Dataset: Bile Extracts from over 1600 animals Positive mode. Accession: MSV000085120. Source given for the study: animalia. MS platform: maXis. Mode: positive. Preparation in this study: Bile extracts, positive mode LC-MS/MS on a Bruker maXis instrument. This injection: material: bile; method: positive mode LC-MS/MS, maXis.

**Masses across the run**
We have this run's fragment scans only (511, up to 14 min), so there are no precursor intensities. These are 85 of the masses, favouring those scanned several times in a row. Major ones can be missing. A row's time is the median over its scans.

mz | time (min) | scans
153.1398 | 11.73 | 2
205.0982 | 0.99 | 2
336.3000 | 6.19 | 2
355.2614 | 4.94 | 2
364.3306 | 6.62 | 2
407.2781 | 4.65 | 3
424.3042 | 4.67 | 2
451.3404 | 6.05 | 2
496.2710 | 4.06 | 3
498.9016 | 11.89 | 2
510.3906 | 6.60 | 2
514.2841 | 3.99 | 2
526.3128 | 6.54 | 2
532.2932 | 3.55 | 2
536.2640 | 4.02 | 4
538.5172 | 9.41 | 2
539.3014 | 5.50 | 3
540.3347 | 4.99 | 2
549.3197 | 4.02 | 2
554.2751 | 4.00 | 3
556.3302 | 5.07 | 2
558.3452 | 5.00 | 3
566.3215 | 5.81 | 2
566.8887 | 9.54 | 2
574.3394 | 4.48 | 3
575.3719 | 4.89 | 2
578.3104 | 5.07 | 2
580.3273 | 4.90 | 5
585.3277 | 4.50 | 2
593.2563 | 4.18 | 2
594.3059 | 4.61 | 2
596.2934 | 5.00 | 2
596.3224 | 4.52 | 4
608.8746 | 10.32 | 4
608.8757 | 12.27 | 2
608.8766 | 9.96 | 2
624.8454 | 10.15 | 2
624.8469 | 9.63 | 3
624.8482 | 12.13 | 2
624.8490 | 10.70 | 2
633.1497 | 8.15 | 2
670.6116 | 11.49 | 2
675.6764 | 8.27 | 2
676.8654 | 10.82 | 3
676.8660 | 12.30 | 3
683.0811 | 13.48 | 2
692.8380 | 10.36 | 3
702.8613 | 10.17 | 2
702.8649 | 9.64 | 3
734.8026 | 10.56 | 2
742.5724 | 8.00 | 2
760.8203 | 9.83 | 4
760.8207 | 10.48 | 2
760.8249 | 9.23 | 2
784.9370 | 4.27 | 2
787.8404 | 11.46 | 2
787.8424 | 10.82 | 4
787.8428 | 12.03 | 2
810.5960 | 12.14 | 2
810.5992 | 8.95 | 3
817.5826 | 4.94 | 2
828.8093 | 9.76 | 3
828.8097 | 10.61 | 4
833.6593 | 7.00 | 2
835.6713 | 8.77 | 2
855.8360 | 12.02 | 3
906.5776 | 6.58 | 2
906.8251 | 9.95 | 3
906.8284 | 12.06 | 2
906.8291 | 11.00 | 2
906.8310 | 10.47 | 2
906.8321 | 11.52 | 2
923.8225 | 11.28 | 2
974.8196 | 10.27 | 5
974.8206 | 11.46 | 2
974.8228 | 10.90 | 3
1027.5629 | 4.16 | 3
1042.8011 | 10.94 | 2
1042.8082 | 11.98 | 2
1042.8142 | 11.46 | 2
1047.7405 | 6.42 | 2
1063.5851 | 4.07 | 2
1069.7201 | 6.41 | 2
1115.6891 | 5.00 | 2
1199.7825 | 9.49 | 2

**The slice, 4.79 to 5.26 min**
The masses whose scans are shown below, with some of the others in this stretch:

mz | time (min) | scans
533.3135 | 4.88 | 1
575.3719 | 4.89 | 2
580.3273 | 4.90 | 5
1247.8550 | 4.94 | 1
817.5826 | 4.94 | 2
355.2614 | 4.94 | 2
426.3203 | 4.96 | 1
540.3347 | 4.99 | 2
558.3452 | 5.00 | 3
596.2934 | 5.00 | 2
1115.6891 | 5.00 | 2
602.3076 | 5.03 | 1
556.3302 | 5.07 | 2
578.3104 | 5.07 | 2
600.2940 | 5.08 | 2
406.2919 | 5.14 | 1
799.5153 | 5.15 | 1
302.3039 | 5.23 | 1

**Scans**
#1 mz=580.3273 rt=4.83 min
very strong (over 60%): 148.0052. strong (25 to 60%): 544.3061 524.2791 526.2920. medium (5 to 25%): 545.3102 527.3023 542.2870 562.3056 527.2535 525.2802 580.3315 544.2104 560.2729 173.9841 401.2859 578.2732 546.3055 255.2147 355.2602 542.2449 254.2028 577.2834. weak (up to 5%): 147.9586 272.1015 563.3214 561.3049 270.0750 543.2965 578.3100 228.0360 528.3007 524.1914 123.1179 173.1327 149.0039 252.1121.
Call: [M+Na]+ of C29H51NO7S; a weak lead is CC(CCCC(C)C1CCC2C3C(O)CC4CC(O)CCC4(C)C3CC(O)C12C)C(=O)NCCS(=O)(=O)O or something close to it. Confidence 0.50. Likely class: Steroids and steroid derivatives.
Structure candidates for C29H51NO7S [M+Na]+, most likely first: 0.10 CC(CCCC(C)C1CCC2C3C(O)CC4CC(O)CCC4(C)C3CC(O)C12C)C(=O)NCCS(=O)(=O)O | 0.05 CC(CCCC(C)C1CCC2C3C(O)CC4CC(O)CC(O)C4(C)C3CCC12C)C(=O)NCCS(=O)(=O)O | 0.85 not listed
Annotated peaks: 580.3315 = C29H51NNaO7S+ (precursor) | 355.2602 = C22H36NaO2+ | 255.2147 = C16H31S+ | 173.9841 = C3H5NNaO4S+ | 148.0052 = C2H7NNaO3S+

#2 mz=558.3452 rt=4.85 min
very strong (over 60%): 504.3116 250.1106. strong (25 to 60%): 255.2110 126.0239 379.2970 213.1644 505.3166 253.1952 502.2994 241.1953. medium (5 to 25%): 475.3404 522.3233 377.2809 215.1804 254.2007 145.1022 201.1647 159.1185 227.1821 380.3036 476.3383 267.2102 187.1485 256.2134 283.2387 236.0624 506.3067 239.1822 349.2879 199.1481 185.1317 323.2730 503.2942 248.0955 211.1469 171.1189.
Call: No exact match. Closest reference: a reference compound, CC(CCC(O)C(C)C(=O)NCCS(=O)(=O)O)C1CCC2C3C(O)CC4CC(O)CCC4(C)C3CC(O)C12C ([M+H]+ 574.3408), shifted by -15.9949 (-O). Formula C29H51NO7S, [M+H]+. Treat the relationship as a lead only.
Annotated peaks: 522.3233 = C29H48NO5S+ | 380.3036 = C19H42NO6+ | 349.2879 = C26H37+ | 267.2102 = C20H27+ | 255.2110 = C19H27+ | 253.1952 = C19H25+ | 248.0955 = C10H18NO4S+ | 241.1953 = C18H25+ | 215.1804 = C16H23+ | 213.1644 = C16H21+ | 201.1647 = C15H21+ | 199.1481 = C15H19+ | 187.1485 = C14H19+ | 185.1317 = C14H17+ | 171.1189 = C13H15+ | 159.1185 = C12H15+ | 145.1022 = C11H13+

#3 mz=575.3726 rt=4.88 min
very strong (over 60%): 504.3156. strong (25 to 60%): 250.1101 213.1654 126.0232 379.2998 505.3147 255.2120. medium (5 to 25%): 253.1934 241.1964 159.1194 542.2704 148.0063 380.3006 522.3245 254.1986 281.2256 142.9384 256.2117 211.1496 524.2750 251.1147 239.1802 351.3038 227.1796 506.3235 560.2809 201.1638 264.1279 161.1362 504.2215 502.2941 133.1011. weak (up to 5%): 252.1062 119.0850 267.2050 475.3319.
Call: Elutes with scan 1, and the two masses fit one molecule, C29H51NO7S, as [M+Na]+ there and [M+NH4]+ here. [M+NH4]+ of C29H51NO7S; a weak lead is CC(CCCC(C)C1CCC2C3C(O)CC4CC(O)CCC4(C)C3CC(O)C12C)C(=O)NCCS(=O)(=O)O or something close to it. Confidence 0.52. Likely class: Steroids and steroid derivatives.
Structure candidates for C29H51NO7S [M+NH4]+, most likely first: 0.15 CC(CCCC(C)C1CCC2C3C(O)CC4CC(O)CCC4(C)C3CC(O)C12C)C(=O)NCCS(=O)(=O)O | 0.05 CC(CCCC(C)C1C(O)CC2C3C(O)CC4CC(O)CCC4(C)C3CCC21C)C(=O)NCCS(=O)(=O)O (in silico) | 0.80 not listed
Annotated peaks: 522.3245 = C29H48NO5S+ | 505.3147 = C28H45N2O4S+ | 504.3156 = C29H46NO4S+ | 264.1279 = C11H22NO4S+ | 256.2117 = C15H30NS+ | 255.2120 = C19H27+ | 253.1934 = C14H25N2O2+ | 252.1062 = C13H18NO2S+ | 241.1964 = C18H25+ | 239.1802 = C18H23+ | 227.1796 = C17H23+ | 213.1654 = C16H21+ | 211.1496 = C16H19+ | 201.1638 = C15H21+ | 161.1362 = C9H21S+ | 148.0063 = C4H6NO3S+ | 133.1011 = C10H13+ | 126.0232 = C2H8NO3S+ | 119.0850 = C9H11+

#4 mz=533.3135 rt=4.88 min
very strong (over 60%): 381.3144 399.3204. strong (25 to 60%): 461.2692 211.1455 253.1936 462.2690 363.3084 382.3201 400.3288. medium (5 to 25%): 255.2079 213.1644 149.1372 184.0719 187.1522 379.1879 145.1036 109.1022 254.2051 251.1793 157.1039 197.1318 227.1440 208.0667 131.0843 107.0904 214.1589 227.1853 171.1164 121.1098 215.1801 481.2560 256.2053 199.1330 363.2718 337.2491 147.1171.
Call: Ion formula C27H49O8S+; adduct and structure open. Some main peaks are unassigned, so the spectrum may be mixed.

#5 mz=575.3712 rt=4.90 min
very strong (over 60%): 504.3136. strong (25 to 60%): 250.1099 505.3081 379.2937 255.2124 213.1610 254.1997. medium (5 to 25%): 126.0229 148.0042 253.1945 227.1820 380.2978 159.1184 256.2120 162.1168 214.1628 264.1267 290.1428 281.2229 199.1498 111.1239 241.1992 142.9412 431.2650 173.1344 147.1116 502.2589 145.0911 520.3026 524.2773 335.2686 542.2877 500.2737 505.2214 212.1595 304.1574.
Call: Appears at about the same time as scan 1, and together they fit one molecule, C29H51NO7S, as [M+Na]+ there and [M+NH4]+ here. That would make the ion C29H55N2O7S+.
Structure candidates for C29H51NO7S [M+NH4]+, most likely first: 0.40 CC(CCCC(C)C1CCC2C3C(O)CC4CC(O)CCC4(C)C3CC(O)C12C)C(=O)NCCS(=O)(=O)O | 0.03 CC(CCCC(C)C1CCC2C3C(O)CC4CC(O)CC(O)C4(C)C3CCC12C)C(=O)NCCS(=O)(=O)O | 0.57 not listed
Annotated peaks: 431.2650 = C26H39O3S+ | 335.2686 = C20H35N2O2+ | 290.1428 = C13H24NO4S+ | 281.2229 = C16H29N2O2+ | 264.1267 = C11H22NO4S+ | 256.2120 = C15H30NS+ | 255.2124 = C19H27+ | 253.1945 = C19H25+ | 241.1992 = C15H29S+ | 213.1610 = C11H21N2O2+ | 199.1498 = C15H19+ | 173.1344 = C13H17+ | 159.1184 = C12H15+ | 126.0229 = C2H8NO3S+

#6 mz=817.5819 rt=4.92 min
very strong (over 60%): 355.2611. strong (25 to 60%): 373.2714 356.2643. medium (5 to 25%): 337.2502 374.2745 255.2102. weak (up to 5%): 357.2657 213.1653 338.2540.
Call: Ion formula C48H81O10+; adduct and structure open. This scan alone may not settle the call.

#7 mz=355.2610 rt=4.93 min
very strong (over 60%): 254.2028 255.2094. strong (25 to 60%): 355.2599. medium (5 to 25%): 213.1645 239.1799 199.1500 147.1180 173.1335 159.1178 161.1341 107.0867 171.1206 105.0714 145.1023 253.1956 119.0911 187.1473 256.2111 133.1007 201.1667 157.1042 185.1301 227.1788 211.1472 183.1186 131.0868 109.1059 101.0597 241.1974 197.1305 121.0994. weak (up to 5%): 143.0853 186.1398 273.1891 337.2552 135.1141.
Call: C24H35O2+; most likely C24H38O4 as [M+H-2H2O]+. No structure assigned. Confidence 0.93. Likely class: Steroids and steroid derivatives.
Structure candidates for C24H38O4 [M+H-2H2O]+, most likely first: 0.13 CC(CCC(=O)O)C1C=CC2C3C(O)CC4CC(O)CCC4(C)C3CCC12C (in silico) | 0.06 Apocholic acid, CC(CCC(=O)O)C1CCC2=C3CCC4CC(O)CCC4(C)C3CC(O)C21C | 0.03 7alpha,12alpha-Dihydroxy-5beta-chol-3-en-24-oic Acid, CC(CCC(=O)O)C1CCC2C3C(O)CC4C=CCCC4(C)C3CC(O)C12C | 0.03 CC(CCC(=O)O)C1C2CCC3C4C(O)CC5CC(O)CCC5(C)C4CCC321 | 0.75 not listed
Annotated peaks: 337.2552 = C24H33O+ | 253.1956 = C19H25+ | 241.1974 = C18H25+ | 239.1799 = C18H23+ | 227.1788 = C17H23+ | 213.1645 = C16H21+ | 211.1472 = C16H19+ | 199.1500 = C15H19+ | 187.1473 = C14H19+ | 183.1186 = C14H15+ | 173.1335 = C13H17+ | 161.1341 = C12H17+ | 159.1178 = C12H15+ | 147.1180 = C11H15+ | 145.1023 = C11H13+ | 143.0853 = C11H11+ | 133.1007 = C10H13+ | 131.0868 = C10H11+ | 107.0867 = C8H11+ | 105.0714 = C8H9+ | 101.0597 = C5H9O2+

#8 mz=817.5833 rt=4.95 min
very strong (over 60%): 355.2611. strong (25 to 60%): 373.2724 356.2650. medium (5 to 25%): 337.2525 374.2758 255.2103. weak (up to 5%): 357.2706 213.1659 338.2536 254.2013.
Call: Ion formula C48H81O10+; adduct and structure open. This scan alone may not settle the call.

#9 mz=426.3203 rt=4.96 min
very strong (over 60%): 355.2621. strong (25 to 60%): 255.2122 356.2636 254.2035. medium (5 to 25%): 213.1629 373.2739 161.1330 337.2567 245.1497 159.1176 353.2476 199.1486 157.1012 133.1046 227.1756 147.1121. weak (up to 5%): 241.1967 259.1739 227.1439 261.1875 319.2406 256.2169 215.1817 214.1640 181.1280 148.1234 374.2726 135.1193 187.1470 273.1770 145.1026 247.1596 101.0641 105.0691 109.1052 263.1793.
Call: Likely cholic acid, CC(CCC(=O)O)C1CCC2C3C(O)CC4CC(O)CCC4(C)C3CC(O)C12C or a close isomer (C24H40O5, [M+NH4]+). Confidence 0.82. Likely class: Steroids and steroid derivatives. This scan alone may not settle the call.
Structure candidates for C24H40O5 [M+NH4]+, most likely first: 0.21 cholic acid, CC(CCC(=O)O)C1CCC2C3C(O)CC4CC(O)CCC4(C)C3CC(O)C12C | 0.05 CC(CCC(=O)O)C1CC(O)C2C3CCC4CC(O)CCC4(C)C3C(O)CC12C | 0.04 CC(CCC(=O)O)C1CCC2C3C(CCC12C)C1(C)CCC(O)CC1CC3(O)O | 0.04 1beta,3alpha,7alpha-Trihydroxy-5beta-cholan-24-oic Acid, CC(CCC(=O)O)C1CCC2C3C(O)CC4CC(O)CC(O)C4(C)C3CCC12C | 0.03 avicholic acid, CC(CCC(=O)O)C1C(O)CC2C3C(O)CC4CC(O)CCC4(C)C3CCC21C | 0.63 not listed
Annotated peaks: 373.2739 = C24H37O3+ | 355.2621 = C24H35O2+ | 337.2567 = C24H33O+ | 227.1439 = C16H19O+ | 215.1817 = C16H23+ | 213.1629 = C16H21+ | 199.1486 = C15H19+ | 161.1330 = C12H17+ | 159.1176 = C12H15+ | 157.1012 = C12H13+

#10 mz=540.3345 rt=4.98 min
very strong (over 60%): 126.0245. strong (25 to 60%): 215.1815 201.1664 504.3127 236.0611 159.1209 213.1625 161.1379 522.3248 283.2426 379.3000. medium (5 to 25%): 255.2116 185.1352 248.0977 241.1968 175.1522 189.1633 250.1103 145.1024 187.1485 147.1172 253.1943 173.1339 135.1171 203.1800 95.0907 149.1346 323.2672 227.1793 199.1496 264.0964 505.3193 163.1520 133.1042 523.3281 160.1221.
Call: Ion formula C29H50NO6S+; adduct and structure open. Confidence 0.98. Likely class: Steroids and steroid derivatives.
Annotated peaks: 522.3248 = C29H48NO5S+ | 504.3127 = C29H46NO4S+ | 379.3000 = C27H39O+ | 283.2426 = C21H31+ | 255.2116 = C19H27+ | 253.1943 = C19H25+ | 248.0977 = C10H18NO4S+ | 241.1968 = C18H25+ | 236.0611 = C8H14NO5S+ | 227.1793 = C17H23+ | 215.1815 = C16H23+ | 203.1800 = C15H23+ | 199.1496 = C15H19+ | 189.1633 = C14H21+ | 187.1485 = C14H19+ | 185.1352 = C11H21S+ | 175.1522 = C10H23S+ | 173.1339 = C13H17+ | 161.1379 = C9H21S+ | 159.1209 = C9H19S+ | 147.1172 = C11H15+ | 145.1024 = C11H13+ | 135.1171 = C10H15+ | 133.1042 = C7H17S+

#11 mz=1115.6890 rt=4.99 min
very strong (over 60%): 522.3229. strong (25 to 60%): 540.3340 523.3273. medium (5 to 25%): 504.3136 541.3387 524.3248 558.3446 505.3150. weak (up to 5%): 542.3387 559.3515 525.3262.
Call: Ion formula C58H103N2O14S2+; adduct and structure open. Some main peaks are unassigned, so the spectrum may be mixed.

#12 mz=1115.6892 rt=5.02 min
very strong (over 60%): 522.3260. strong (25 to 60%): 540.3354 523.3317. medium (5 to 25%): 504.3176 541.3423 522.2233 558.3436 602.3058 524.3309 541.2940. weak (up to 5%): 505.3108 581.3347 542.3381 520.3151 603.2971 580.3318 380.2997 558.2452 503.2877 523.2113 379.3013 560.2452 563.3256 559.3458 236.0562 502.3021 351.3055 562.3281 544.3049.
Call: Ion formula probably C58H103N2O14S2+. Another ion of the same compound would help confirm this. Some main peaks are unassigned, so the spectrum may be mixed.

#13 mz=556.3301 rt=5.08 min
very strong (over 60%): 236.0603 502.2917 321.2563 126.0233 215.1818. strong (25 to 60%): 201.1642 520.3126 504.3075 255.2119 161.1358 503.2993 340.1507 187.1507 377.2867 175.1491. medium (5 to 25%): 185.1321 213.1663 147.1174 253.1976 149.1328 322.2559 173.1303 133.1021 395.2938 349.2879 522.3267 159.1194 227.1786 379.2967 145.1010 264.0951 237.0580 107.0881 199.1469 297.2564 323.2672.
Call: C29H50NO7S+; most likely C29H49NO7S as [M+H]+. No structure assigned. Confidence 0.83. Likely class: Steroids and steroid derivatives.
Structure candidates for C29H49NO7S [M+H]+, most likely first: 0.23 CC(C(=O)CCC(C)C1CCC2C3C(O)CC4CC(O)CCC4(C)C3CCC12C)C(=O)NCCS(=O)(=O)O (in silico) | 0.77 not listed
Annotated peaks: 520.3126 = C29H46NO5S+ | 395.2938 = C27H39O2+ | 349.2879 = C26H37+ | 322.2559 = C20H36NS+ | 297.2564 = C22H33+ | 255.2119 = C19H27+ | 237.0580 = C12H13O3S+ | 236.0603 = C8H14NO5S+ | 227.1786 = C17H23+ | 201.1642 = C15H21+ | 187.1507 = C11H23S+ | 185.1321 = C14H17+ | 175.1491 = C13H19+ | 161.1358 = C9H21S+ | 149.1328 = C11H17+ | 147.1174 = C11H15+ | 145.1010 = C11H13+ | 133.1021 = C10H13+ | 126.0233 = C2H8NO3S+

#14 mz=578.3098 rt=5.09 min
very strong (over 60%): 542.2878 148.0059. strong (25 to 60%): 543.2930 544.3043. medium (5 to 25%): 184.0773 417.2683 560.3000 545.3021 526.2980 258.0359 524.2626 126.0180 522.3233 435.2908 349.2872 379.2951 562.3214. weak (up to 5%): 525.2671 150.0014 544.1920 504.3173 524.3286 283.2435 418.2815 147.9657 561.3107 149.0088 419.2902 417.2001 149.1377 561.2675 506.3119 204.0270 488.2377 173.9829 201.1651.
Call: Elutes with scan 13, and the two masses fit one molecule, C29H49NO7S, as [M+H]+ there and [M+Na]+ here. That would make the ion C29H49NNaO7S+.

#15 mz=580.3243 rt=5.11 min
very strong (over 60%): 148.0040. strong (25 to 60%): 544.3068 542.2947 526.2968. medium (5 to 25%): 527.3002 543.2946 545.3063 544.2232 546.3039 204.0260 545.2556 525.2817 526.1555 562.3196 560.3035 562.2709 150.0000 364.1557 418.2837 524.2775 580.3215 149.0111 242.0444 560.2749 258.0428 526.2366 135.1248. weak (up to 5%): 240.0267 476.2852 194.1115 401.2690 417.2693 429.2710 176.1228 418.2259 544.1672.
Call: [M+Na]+ of C29H51NO7S; a weak lead is CC(CCCC(C)C1CCC2C3C(O)CC4CC(O)CCC4(C)C3CC(O)C12C)C(=O)NCCS(=O)(=O)O or something close to it. Confidence 0.50. Likely class: Steroids and steroid derivatives.
Structure candidates for C29H51NO7S [M+Na]+, most likely first: 0.10 CC(CCCC(C)C1CCC2C3C(O)CC4CC(O)CCC4(C)C3CC(O)C12C)C(=O)NCCS(=O)(=O)O | 0.05 CC(CCCC(C)C1CCC2C3C(O)CC4CC(O)CC(O)C4(C)C3CCC12C)C(=O)NCCS(=O)(=O)O | 0.85 not listed
Annotated peaks: 562.3196 = C29H49NNaO6S+ | 429.2710 = C23H41O5S+ | 418.2837 = C21H40NO7+ | 364.1557 = C17H27NNaO4S+ | 204.0260 = C8H7NNaO4+

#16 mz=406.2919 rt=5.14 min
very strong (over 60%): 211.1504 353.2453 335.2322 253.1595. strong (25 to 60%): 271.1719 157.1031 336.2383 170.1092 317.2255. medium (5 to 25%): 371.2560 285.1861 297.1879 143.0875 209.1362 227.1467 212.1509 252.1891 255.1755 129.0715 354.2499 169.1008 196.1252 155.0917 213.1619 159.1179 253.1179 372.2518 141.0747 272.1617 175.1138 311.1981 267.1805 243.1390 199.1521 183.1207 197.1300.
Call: Ion formula probably C24H40NO4+. Another ion of the same compound would help confirm this. Some main peaks are unassigned, so the spectrum may be mixed.

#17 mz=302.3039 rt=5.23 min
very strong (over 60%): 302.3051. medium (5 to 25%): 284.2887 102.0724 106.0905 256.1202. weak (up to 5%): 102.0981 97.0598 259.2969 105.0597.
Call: Ion formula probably C18H40NO2+.

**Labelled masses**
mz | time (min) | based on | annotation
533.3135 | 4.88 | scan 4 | probably C27H49O8S+ (the spectrum may be mixed)
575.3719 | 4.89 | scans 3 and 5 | tentatively CC(CCCC(C)C1CCC2C3C(O)CC4CC(O)CCC4(C)C3CC(O)C12C)C(=O)NCCS(=O)(=O)O or an isomer, C29H51NO7S [M+NH4]+
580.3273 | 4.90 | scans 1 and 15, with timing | probably [M+Na]+ of the molecule that gives 575.3719 (C29H51NO7S)
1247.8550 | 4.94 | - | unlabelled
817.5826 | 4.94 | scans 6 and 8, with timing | probably [2M+H]+ of the molecule that gives 426.3203 (likely cholic acid or an isomer)
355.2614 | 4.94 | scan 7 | probably C24H38O4 [M+H-2H2O]+
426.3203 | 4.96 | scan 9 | likely cholic acid or an isomer, C24H40O5 [M+NH4]+
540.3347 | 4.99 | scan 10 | C29H50NO6S+
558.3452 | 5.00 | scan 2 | probably C29H51NO7S [M+H]+
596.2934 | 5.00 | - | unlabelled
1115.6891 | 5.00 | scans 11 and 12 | probably C58H103N2O14S2+ (the spectrum may be mixed)
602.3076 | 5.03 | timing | probably [M+2Na-H]+ of the molecule that gives 558.3452 (C29H51NO7S)
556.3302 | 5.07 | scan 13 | probably C29H49NO7S [M+H]+
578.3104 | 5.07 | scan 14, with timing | probably [M+Na]+ of the molecule that gives 556.3302 (C29H49NO7S)
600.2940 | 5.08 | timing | probably [M+2Na-H]+ of the molecule that gives 556.3302 (C29H49NO7S)
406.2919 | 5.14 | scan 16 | tentatively C24H40NO4+ (the spectrum may be mixed)
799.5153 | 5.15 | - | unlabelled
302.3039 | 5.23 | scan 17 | tentatively C18H40NO2+

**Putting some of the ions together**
- At 4.89 min, 2 masses probably come from one molecule, tentatively CC(CCCC(C)C1CCC2C3C(O)CC4CC(O)CCC4(C)C3CC(O)C12C)C(=O)NCCS(=O)(=O)O or an isomer (C29H51NO7S): 575.3719 [M+NH4]+ and 580.3273 [M+Na]+.
- At 4.96 min, 2 masses probably come from one molecule, likely cholic acid or an isomer (C24H40O5): 426.3203 [M+NH4]+ and 817.5826 [2M+H]+.
- At 5.00 min, 2 masses probably come from one molecule, C29H51NO7S: 558.3452 [M+H]+ and 602.3076 [M+2Na-H]+.
- At 5.07 min, 3 masses probably come from one molecule, C29H49NO7S: 556.3302 [M+H]+, 578.3104 [M+Na]+ and 600.2940 [M+2Na-H]+.